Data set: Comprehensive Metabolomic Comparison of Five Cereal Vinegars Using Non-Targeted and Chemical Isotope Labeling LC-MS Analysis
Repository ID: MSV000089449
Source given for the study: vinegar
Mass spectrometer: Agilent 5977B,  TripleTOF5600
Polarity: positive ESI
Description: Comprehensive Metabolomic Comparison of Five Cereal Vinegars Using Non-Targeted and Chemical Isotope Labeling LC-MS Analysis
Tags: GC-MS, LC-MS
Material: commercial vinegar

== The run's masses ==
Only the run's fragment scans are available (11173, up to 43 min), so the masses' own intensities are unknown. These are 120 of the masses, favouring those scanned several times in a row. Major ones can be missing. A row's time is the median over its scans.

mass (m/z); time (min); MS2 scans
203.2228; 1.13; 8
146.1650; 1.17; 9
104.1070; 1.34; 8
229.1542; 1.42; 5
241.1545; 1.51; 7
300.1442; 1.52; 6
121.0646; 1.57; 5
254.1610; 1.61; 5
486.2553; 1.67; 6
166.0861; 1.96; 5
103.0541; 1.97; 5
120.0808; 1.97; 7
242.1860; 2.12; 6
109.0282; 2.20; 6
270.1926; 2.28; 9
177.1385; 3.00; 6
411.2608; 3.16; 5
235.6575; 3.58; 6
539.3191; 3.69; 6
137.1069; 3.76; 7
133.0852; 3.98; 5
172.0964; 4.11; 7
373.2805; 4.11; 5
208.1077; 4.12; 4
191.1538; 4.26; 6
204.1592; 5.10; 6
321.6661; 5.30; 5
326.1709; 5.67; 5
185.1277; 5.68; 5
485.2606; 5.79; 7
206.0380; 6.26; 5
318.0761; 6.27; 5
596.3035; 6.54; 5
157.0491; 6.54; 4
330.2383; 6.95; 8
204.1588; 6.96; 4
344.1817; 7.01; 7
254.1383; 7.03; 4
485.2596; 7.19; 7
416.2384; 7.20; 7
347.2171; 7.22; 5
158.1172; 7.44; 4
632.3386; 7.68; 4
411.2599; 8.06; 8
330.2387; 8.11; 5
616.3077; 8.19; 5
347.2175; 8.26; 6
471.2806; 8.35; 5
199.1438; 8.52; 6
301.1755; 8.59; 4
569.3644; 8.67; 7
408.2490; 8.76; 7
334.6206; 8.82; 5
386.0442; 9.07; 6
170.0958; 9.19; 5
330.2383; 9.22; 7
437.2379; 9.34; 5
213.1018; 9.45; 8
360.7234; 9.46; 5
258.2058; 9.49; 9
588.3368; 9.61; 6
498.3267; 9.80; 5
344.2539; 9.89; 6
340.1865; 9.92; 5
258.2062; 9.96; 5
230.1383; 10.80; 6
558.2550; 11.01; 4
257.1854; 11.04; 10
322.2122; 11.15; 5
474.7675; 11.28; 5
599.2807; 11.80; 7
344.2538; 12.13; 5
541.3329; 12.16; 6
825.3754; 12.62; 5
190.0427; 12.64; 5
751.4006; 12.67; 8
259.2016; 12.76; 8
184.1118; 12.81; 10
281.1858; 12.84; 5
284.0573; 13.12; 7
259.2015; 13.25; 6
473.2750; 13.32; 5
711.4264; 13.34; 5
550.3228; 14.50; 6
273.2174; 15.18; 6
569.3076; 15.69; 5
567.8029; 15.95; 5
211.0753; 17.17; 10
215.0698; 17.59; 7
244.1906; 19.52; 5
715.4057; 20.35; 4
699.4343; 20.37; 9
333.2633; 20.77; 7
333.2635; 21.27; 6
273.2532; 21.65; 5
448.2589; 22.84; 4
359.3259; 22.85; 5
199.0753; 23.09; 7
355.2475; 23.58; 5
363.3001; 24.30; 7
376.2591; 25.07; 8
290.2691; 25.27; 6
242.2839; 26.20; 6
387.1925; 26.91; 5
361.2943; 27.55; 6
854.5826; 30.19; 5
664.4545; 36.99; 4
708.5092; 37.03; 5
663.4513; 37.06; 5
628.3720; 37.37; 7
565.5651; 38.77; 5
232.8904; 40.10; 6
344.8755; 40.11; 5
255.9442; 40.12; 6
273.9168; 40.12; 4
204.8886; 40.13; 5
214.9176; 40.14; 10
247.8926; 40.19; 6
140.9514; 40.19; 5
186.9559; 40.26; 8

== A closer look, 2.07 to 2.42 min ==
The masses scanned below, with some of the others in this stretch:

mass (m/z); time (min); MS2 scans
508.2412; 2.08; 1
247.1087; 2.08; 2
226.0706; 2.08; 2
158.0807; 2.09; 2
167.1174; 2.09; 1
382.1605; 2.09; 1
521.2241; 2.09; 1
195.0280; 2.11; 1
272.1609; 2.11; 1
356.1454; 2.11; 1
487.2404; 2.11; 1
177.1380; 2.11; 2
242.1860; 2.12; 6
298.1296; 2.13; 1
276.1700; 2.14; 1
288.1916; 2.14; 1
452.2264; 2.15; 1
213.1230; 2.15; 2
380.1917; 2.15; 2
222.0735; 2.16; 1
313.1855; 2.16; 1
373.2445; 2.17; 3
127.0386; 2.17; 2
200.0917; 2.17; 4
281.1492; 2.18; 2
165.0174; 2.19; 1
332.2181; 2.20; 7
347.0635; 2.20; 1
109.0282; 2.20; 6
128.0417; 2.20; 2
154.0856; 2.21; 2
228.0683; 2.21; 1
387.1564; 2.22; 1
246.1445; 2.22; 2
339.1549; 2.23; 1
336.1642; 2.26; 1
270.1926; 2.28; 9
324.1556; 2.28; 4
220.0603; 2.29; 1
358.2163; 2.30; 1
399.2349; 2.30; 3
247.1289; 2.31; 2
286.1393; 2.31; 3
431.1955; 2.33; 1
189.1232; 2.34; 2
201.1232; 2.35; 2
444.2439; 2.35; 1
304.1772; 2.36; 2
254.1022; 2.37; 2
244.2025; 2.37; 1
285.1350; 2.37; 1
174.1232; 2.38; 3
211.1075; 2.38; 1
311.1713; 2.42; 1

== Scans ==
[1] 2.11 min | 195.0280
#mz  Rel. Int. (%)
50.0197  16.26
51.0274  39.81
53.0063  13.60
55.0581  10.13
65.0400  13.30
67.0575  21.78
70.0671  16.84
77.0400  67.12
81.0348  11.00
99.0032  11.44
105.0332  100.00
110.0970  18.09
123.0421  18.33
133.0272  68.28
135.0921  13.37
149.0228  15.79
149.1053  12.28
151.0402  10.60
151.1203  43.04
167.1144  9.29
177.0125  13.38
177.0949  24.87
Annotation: Best ion formula, uncertain: C9H7O5+.

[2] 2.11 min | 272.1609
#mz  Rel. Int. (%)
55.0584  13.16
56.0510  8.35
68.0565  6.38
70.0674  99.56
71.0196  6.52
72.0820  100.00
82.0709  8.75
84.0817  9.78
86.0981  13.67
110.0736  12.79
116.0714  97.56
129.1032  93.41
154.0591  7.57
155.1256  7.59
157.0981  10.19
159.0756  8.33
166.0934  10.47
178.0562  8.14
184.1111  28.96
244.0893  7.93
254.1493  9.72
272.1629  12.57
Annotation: Fragments with one fitting formula: 129.1032 C6H13N2O+, 116.0714 C5H10NO2+, 84.0817 C5H10N+, 72.0820 C4H10N+. No confident formula. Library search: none.

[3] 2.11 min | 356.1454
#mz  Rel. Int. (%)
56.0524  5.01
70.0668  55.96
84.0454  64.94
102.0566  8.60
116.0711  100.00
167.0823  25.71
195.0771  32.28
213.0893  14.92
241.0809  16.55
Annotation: Ion C15H22N3O7+, likely [M+H]+ of C15H21N3O7; structure open. (p = 0.71).
Annotated peaks: 84.0454 C4H6NO+; 116.0711 C5H10NO2+; 167.0823 C8H11N2O2+; 195.0771 C9H11N2O3+; 213.0893 C12H11N3O+•; 241.0809 C10H13N2O5+
Candidates, with the chance of each: 0.18 Glu-Glu-Pro, NC(CCC(=O)O)C(=O)NC(CCC(=O)O)C(=O)N1CCCC1C(=O)O as [M+H-H2O]+; 0.13 O=C(O)CCC(NC(=O)C1CCC(=O)N1)C(=O)N1CCCC1C(=O)O as [M+H]+ (in silico); 0.69 not listed

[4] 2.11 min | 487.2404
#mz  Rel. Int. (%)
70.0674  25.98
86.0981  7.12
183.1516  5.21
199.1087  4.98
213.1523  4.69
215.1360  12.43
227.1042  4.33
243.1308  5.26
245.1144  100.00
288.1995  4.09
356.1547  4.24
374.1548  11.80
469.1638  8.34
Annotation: Ion C21H35N4O9+, likely [M+H]+ of C21H34N4O9; structure open. (p = 0.94).
Annotated peaks: 199.1087 C9H15N2O3+; 227.1042 C10H15N2O4+; 243.1308 C6H19N4O6+; 245.1144 C10H17N2O5+; 374.1548 C15H24N3O8+
Candidates for C21H34N4O9 [M+H]+, with the chance of each: 0.07 CC(C)CC(N)C(=O)NC(CCC(=O)O)C(=O)N1CCCC1C(=O)NC(CCC(=O)O)C(=O)O (in silico); 0.05 CCC(C)C(N)C(=O)NC(CCC(=O)O)C(=O)N1CCCC1C(=O)NC(CCC(=O)O)C(=O)O (in silico); 0.88 not listed

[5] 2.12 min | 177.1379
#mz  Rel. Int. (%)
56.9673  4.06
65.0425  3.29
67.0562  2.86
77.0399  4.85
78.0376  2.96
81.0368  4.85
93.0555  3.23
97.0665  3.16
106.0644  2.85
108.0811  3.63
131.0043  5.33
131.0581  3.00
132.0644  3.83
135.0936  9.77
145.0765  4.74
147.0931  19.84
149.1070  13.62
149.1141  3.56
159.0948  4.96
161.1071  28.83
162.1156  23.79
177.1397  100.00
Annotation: Best ion formula, uncertain: C11H17N2+. The call may need more than this one scan.

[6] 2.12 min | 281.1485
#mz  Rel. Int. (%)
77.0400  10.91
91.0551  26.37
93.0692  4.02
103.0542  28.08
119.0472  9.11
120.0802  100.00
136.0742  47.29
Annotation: Ion C14H21N2O4+, likely [M+H]+ of C14H20N2O4; structure open. (p = 0.91).
Annotated peaks: 91.0551 C7H7+; 93.0692 C7H9+; 103.0542 C8H7+; 120.0802 C8H10N+

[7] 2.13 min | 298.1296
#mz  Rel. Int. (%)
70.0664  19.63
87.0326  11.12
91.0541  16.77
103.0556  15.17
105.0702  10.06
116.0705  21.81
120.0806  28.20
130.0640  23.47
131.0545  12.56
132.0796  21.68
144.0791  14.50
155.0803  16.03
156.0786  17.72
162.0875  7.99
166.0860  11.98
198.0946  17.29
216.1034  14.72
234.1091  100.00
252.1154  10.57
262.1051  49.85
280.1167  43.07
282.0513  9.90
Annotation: Ion C14H20NO6+, likely [M+H]+ of C14H19NO6; structure open. (p = 0.92). Class: Carboxylic acids and derivatives.
Annotated peaks: 91.0541 C7H7+; 105.0702 C8H9+; 116.0705 C5H10NO2+; 120.0806 C8H10N+; 166.0860 C9H12NO2+; 216.1034 C13H14NO2+; 280.1167 C14H18NO5+ (H2O lost)
Candidates for C14H19NO6 [M+H]+, with the chance of each: 0.24 O=C(O)C(Cc1ccccc1)NCC1(O)OCC(O)C1O; 0.19 O=C(O)C(Cc1ccccc1)NCC(=O)C(O)C(O)CO; 0.57 not listed

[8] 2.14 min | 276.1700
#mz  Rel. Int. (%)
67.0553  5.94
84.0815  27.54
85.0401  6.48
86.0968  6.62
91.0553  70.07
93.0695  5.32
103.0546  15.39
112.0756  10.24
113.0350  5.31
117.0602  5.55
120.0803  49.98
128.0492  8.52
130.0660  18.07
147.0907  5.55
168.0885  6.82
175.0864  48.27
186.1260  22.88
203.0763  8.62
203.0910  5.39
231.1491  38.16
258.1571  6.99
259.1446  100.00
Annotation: Ion C15H22N3O2+, likely [M+H]+ of C15H21N3O2; structure open. (p = 0.94).
Annotated peaks: 67.0553 C5H7+; 84.0815 C5H10N+; 85.0401 C3H5N2O+; 86.0968 C5H12N+; 91.0553 C7H7+; 93.0695 C7H9+; 103.0546 C8H7+; 112.0756 C6H10NO+; 113.0350 C4H5N2O2+; 120.0803 C8H10N+; 128.0492 C9H6N+; 130.0660 C9H8N+; 175.0864 C10H11N2O+; 231.1491 C14H19N2O+ (CH3NO lost); 259.1446 C15H19N2O2+ (NH3 lost)
Candidates for C15H21N3O2 [M+H]+, with the chance of each: 0.17 3-(4-aminobutyl)-6-benzylpiperazine-2,5-dione, NCCCCC1NC(=O)C(Cc2ccccc2)NC1=O; 0.05 CC(C)(N)CC1NC(=O)C(Cc2ccccc2)NC1=O (in silico); 0.78 not listed

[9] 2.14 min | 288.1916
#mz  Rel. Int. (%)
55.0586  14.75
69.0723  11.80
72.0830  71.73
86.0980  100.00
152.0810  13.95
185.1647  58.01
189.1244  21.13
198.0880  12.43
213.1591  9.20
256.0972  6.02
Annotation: Best ion formula, uncertain: C13H26N3O4+. The call may need more than this one scan. Much of the strong signal is not assigned to this ion.

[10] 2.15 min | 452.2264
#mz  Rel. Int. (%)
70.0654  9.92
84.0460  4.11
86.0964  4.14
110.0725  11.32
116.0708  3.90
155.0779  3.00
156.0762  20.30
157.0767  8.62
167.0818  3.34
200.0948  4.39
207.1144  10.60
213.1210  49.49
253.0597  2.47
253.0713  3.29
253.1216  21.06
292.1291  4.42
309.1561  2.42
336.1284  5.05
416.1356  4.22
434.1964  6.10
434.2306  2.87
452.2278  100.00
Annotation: Fragments with one fitting formula: 116.0708 C5H10NO2+, 86.0964 C5H12N+, 70.0654 C4H8N+. Often a marker: 70.0654 (proline immonium); isomers are possible. No confident formula. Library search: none.

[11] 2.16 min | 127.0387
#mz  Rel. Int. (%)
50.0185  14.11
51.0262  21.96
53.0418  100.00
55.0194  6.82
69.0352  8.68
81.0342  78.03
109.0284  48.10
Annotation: Ion formula C6H7O3+; adduct and structure open. This ion alone may not settle the call. Much of the strong signal is not assigned to this ion.

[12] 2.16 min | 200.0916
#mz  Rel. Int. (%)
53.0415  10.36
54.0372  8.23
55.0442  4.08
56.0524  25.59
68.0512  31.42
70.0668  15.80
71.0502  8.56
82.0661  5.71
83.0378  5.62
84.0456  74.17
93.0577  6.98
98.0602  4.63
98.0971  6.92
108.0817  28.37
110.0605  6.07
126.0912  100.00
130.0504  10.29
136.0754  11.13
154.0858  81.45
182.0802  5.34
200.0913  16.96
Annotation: Ion formula C9H14NO4+; adduct and structure open. (p = 0.99). Class: Carboxylic acids and derivatives.
Annotated peaks: 71.0502 C4H7O+; 82.0661 C5H8N+; 84.0456 C4H6NO+; 98.0602 C5H8NO+; 98.0971 C6H12N+; 108.0817 C7H10N+ (C2H4O4 lost); 110.0605 C6H8NO+ (C3H6O3 lost); 126.0912 C7H12NO+ (C2H2O3 lost); 130.0504 C5H8NO3+ (C4H6O lost); 136.0754 C8H10NO+ (CH2O2 + H2O lost); 154.0858 C8H12NO2+ (CH2O2 lost); 182.0802 C9H12NO3+ (H2O lost); 200.0913 C9H14NO4+ precursor

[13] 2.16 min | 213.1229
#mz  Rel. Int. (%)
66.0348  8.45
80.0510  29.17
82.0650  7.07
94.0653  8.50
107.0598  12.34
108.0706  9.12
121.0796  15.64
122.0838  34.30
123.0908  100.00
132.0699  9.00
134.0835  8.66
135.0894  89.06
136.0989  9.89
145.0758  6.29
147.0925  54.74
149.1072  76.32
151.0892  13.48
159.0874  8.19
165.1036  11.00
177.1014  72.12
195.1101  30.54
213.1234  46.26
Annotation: Ion formula C10H17N2O3+; adduct and structure open. (p = 1.00).
Annotated peaks: 66.0348 C4H4N+; 82.0650 C5H8N+; 94.0653 C6H8N+; 107.0598 C6H7N2+; 122.0838 C7H10N2+•; 123.0908 C7H11N2+ (C3H6O3 lost); 145.0758 C9H9N2+; 147.0925 C9H11N2+; 149.1072 C9H13N2+ (CH2O2 + H2O lost); 165.1036 C9H13N2O+ (CH4O2 lost); 177.1014 C10H13N2O+ (2 H2O lost); 213.1234 C10H17N2O3+ precursor

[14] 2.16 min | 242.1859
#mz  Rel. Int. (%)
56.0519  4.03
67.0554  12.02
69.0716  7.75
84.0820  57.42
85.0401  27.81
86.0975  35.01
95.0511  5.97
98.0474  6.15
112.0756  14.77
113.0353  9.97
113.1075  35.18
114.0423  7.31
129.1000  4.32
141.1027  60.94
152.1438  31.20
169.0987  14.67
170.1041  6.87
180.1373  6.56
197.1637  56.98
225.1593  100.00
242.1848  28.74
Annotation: Ion C12H24N3O2+, likely [M+H]+ of C12H23N3O2; structure open. (p = 0.72).
Annotated peaks: 67.0554 C5H7+; 84.0820 C5H10N+; 85.0401 C3H5N2O+; 86.0975 C5H12N+; 112.0756 C6H10NO+; 113.0353 C4H5N2O2+; 113.1075 C6H13N2+; 141.1027 C7H13N2O+; 152.1438 C10H18N+ (C2H6N2O2 lost); 180.1373 C11H18NO+ (CH6N2O lost); 197.1637 C11H21N2O+ (CH3NO lost); 225.1593 C12H21N2O2+ (NH3 lost); 242.1848 C12H24N3O2+ precursor
Candidates for C12H23N3O2 [M+H]+, with the chance of each: 0.40 3-(4-aminobutyl)-6-(2-methylpropyl)piperazine-2,5-dione, CC(C)CC1NC(=O)C(CCCCN)NC1=O; 0.10 3-(4-aminobutyl)-6-[(2S)-butan-2-yl]piperazine-2,5-dione, CCC(C)C1NC(=O)C(CCCCN)NC1=O (in silico); 0.50 not listed

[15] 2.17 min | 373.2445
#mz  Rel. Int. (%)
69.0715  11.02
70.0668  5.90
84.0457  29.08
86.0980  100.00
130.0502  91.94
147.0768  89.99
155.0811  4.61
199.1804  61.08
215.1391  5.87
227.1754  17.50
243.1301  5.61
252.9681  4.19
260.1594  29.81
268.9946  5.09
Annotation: Ion formula C17H33N4O5+; adduct and structure open. (p = 1.00).
Annotated peaks: 84.0457 C4H6NO+; 130.0502 C5H8NO3+; 147.0768 C5H11N2O3+; 155.0811 C7H11N2O2+; 199.1804 C11H23N2O+; 215.1391 C10H19N2O3+; 227.1754 C12H23N2O2+; 260.1594 C11H22N3O4+

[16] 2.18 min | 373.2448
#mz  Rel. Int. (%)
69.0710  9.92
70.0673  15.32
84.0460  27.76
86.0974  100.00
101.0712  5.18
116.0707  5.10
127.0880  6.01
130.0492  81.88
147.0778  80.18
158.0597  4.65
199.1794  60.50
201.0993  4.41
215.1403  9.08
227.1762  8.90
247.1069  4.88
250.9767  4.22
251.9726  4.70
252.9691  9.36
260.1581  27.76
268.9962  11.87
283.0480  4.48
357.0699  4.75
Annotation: Ion C17H33N4O5+, likely [M+H]+ of C17H32N4O5; structure open. (p = 0.96).
Annotated peaks: 69.0710 C5H9+; 86.0974 C5H12N+; 101.0712 C4H9N2O+; 116.0707 C5H10NO2+; 130.0492 C5H8NO3+; 147.0778 C5H11N2O3+; 158.0597 C10H8NO+; 199.1794 C11H23N2O+; 201.0993 C7H13N4O3+; 215.1403 C10H19N2O3+; 227.1762 C12H23N2O2+
Candidates for C17H32N4O5 [M+H]+, with the chance of each: 0.12 Leu-Leu-Gln, CC(C)CC(N)C(=O)NC(CC(C)C)C(=O)NC(CCC(N)=O)C(=O)O; 0.09 Ile-Ile-Gln, CCC(C)C(N)C(=O)NC(C(=O)NC(CCC(N)=O)C(=O)O)C(C)CC; 0.08 Leu-Ile-Gln, CCC(C)C(NC(=O)C(N)CC(C)C)C(=O)NC(CCC(N)=O)C(=O)O; 0.07 Ile-Leu-Gln, CCC(C)C(N)C(=O)NC(CC(C)C)C(=O)NC(CCC(N)=O)C(=O)O; 0.64 not listed

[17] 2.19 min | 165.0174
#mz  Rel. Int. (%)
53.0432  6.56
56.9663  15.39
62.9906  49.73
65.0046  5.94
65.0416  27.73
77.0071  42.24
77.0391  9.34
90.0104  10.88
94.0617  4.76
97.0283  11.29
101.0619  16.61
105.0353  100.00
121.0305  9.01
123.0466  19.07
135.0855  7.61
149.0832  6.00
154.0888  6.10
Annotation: Best ion formula, uncertain: C8H5O4+. Much of the strong signal is not assigned to this ion.

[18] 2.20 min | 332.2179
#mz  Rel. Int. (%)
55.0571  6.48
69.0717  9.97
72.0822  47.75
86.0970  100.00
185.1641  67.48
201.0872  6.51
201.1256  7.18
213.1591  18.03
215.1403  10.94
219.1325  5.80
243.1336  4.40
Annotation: Ion C15H30N3O5+, likely [M+H]+ of C15H29N3O5; structure open. (p = 0.97). Class: Polypeptides.
Annotated peaks: 86.0970 C5H12N+; 185.1641 C10H21N2O+; 201.0872 C8H13N2O4+; 213.1591 C11H21N2O2+; 215.1403 C10H19N2O3+; 243.1336 C11H19N2O4+ (C4H11NO lost)
Candidates for C15H29N3O5 [M+H]+, with the chance of each: 0.09 Leu-Val-Thr, CC(C)CC(N)C(=O)NC(C(=O)NC(C(=O)O)C(C)O)C(C)C; 0.05 Val-Leu-Thr, CC(C)CC(NC(=O)C(N)C(C)C)C(=O)NC(C(=O)O)C(C)O; 0.04 Ile-Val-Thr, CCC(C)C(N)C(=O)NC(C(=O)NC(C(=O)O)C(C)O)C(C)C; 0.82 not listed

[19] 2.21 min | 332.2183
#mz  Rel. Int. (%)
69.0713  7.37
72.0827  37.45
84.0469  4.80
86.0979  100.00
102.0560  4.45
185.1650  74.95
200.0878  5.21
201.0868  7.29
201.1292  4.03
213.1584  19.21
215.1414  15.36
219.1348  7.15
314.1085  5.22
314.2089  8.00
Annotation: Ion formula C15H30N3O5+; adduct and structure open. A better scan would help confirm this.

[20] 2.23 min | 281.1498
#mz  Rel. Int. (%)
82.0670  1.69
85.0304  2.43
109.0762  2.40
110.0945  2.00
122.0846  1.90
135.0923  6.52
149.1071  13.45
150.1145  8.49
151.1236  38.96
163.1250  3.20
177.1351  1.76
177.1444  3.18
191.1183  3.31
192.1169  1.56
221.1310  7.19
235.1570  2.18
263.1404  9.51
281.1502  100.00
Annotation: Best ion formula, uncertain: C14H21N2O4+. This ion alone may not settle the call. (p = 0.70).
Annotated peaks: 109.0762 C6H9N2+; 135.0923 C8H11N2+; 149.1071 C9H13N2+; 150.1145 C9H14N2+•; 151.1236 C9H15N2+; 191.1183 C11H15N2O+ (C3H6O3 lost); 263.1404 C14H19N2O3+ (H2O lost); 281.1502 C14H21N2O4+ precursor

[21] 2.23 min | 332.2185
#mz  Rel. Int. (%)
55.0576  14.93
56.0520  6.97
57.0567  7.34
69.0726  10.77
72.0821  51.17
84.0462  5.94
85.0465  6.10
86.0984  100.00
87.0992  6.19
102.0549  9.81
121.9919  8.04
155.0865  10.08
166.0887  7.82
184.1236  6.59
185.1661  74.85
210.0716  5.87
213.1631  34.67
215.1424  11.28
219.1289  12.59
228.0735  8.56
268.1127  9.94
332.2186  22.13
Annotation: Ion formula C15H30N3O5+; adduct and structure open. A better scan would help confirm this.

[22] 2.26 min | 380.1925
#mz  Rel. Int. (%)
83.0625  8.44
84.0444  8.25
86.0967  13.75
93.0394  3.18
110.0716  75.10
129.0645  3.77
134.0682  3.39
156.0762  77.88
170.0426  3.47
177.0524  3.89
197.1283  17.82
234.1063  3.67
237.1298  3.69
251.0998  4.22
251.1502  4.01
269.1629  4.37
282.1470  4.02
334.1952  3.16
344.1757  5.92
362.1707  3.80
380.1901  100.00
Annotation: Best ion formula, uncertain: C17H26N5O5+. (p = 0.84).
Annotated peaks: 84.0444 C4H6NO+; 86.0967 C5H12N+; 110.0716 C5H8N3+; 156.0762 C6H10N3O2+; 197.1283 C10H17N2O2+; 251.1502 C12H19N4O2+; 380.1901 C17H26N5O5+ precursor

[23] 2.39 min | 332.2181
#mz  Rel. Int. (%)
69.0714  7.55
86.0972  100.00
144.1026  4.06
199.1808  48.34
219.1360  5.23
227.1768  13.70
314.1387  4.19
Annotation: Ion C15H30N3O5+, likely [M+H]+ of C15H29N3O5; structure open. (p = 0.96).
Annotated peaks: 86.0972 C5H12N+; 144.1026 C7H14NO2+; 199.1808 C11H23N2O+; 227.1768 C12H23N2O2+
Candidates for C15H29N3O5 [M+H]+, with the chance of each: 0.09 Ile-Ile-Ser, CCC(C)C(N)C(=O)NC(C(=O)NC(CO)C(=O)O)C(C)CC; 0.08 Ile-Leu-Ser, CCC(C)C(N)C(=O)NC(CC(C)C)C(=O)NC(CO)C(=O)O; 0.07 Leu-Ile-Ser, CCC(C)C(NC(=O)C(N)CC(C)C)C(=O)NC(CO)C(=O)O; 0.05 Leu-Leu-Ser, CC(C)CC(N)C(=O)NC(CC(C)C)C(=O)NC(CO)C(=O)O; 0.71 not listed

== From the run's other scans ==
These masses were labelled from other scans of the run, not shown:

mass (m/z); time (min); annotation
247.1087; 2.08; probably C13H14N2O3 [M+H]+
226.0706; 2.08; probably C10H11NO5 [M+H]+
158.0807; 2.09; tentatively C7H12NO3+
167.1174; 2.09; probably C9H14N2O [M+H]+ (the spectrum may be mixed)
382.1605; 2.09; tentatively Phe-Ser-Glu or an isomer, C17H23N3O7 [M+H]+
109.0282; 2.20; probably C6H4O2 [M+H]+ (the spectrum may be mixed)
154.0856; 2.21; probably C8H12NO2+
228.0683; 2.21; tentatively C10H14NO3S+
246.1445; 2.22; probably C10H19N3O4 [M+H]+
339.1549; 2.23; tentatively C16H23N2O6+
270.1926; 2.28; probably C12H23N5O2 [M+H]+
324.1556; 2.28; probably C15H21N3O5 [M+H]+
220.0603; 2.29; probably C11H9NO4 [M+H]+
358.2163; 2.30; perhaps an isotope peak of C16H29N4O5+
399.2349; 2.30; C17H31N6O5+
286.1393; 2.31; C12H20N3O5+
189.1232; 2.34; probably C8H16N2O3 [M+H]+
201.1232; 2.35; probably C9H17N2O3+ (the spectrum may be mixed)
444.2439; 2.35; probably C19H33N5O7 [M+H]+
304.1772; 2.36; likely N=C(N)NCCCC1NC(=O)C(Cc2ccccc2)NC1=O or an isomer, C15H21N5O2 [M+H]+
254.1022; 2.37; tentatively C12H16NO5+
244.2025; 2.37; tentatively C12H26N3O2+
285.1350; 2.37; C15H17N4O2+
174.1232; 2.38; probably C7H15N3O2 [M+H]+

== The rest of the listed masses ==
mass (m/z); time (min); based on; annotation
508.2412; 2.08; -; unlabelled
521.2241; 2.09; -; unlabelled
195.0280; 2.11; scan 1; tentatively C9H7O5+
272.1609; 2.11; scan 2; unlabelled
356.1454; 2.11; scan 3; probably C15H21N3O7 [M+H]+
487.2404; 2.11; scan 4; probably C21H34N4O9 [M+H]+
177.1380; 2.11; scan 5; tentatively C11H17N2+
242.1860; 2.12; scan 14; probably C12H23N3O2 [M+H]+
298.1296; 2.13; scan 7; probably C14H19NO6 [M+H]+
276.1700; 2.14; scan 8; probably C15H21N3O2 [M+H]+
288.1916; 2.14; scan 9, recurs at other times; tentatively C13H26N3O4+ (the spectrum may be mixed) (perhaps background, or a peak's tail)
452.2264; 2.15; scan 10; unlabelled
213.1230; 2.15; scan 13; C10H17N2O3+
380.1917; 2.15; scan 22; tentatively C17H26N5O5+
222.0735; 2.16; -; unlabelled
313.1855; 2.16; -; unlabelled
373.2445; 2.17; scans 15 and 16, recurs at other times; probably C17H32N4O5 [M+H]+ (perhaps background, or a peak's tail)
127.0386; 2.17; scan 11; probably C6H7O3+ (the spectrum may be mixed)
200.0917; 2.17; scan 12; C9H14NO4+
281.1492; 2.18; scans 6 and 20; probably C14H20N2O4 [M+H]+
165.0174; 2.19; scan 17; tentatively C8H5O4+ (the spectrum may be mixed)
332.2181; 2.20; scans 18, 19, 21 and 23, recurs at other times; probably C15H29N3O5 [M+H]+ (perhaps background, or a peak's tail)
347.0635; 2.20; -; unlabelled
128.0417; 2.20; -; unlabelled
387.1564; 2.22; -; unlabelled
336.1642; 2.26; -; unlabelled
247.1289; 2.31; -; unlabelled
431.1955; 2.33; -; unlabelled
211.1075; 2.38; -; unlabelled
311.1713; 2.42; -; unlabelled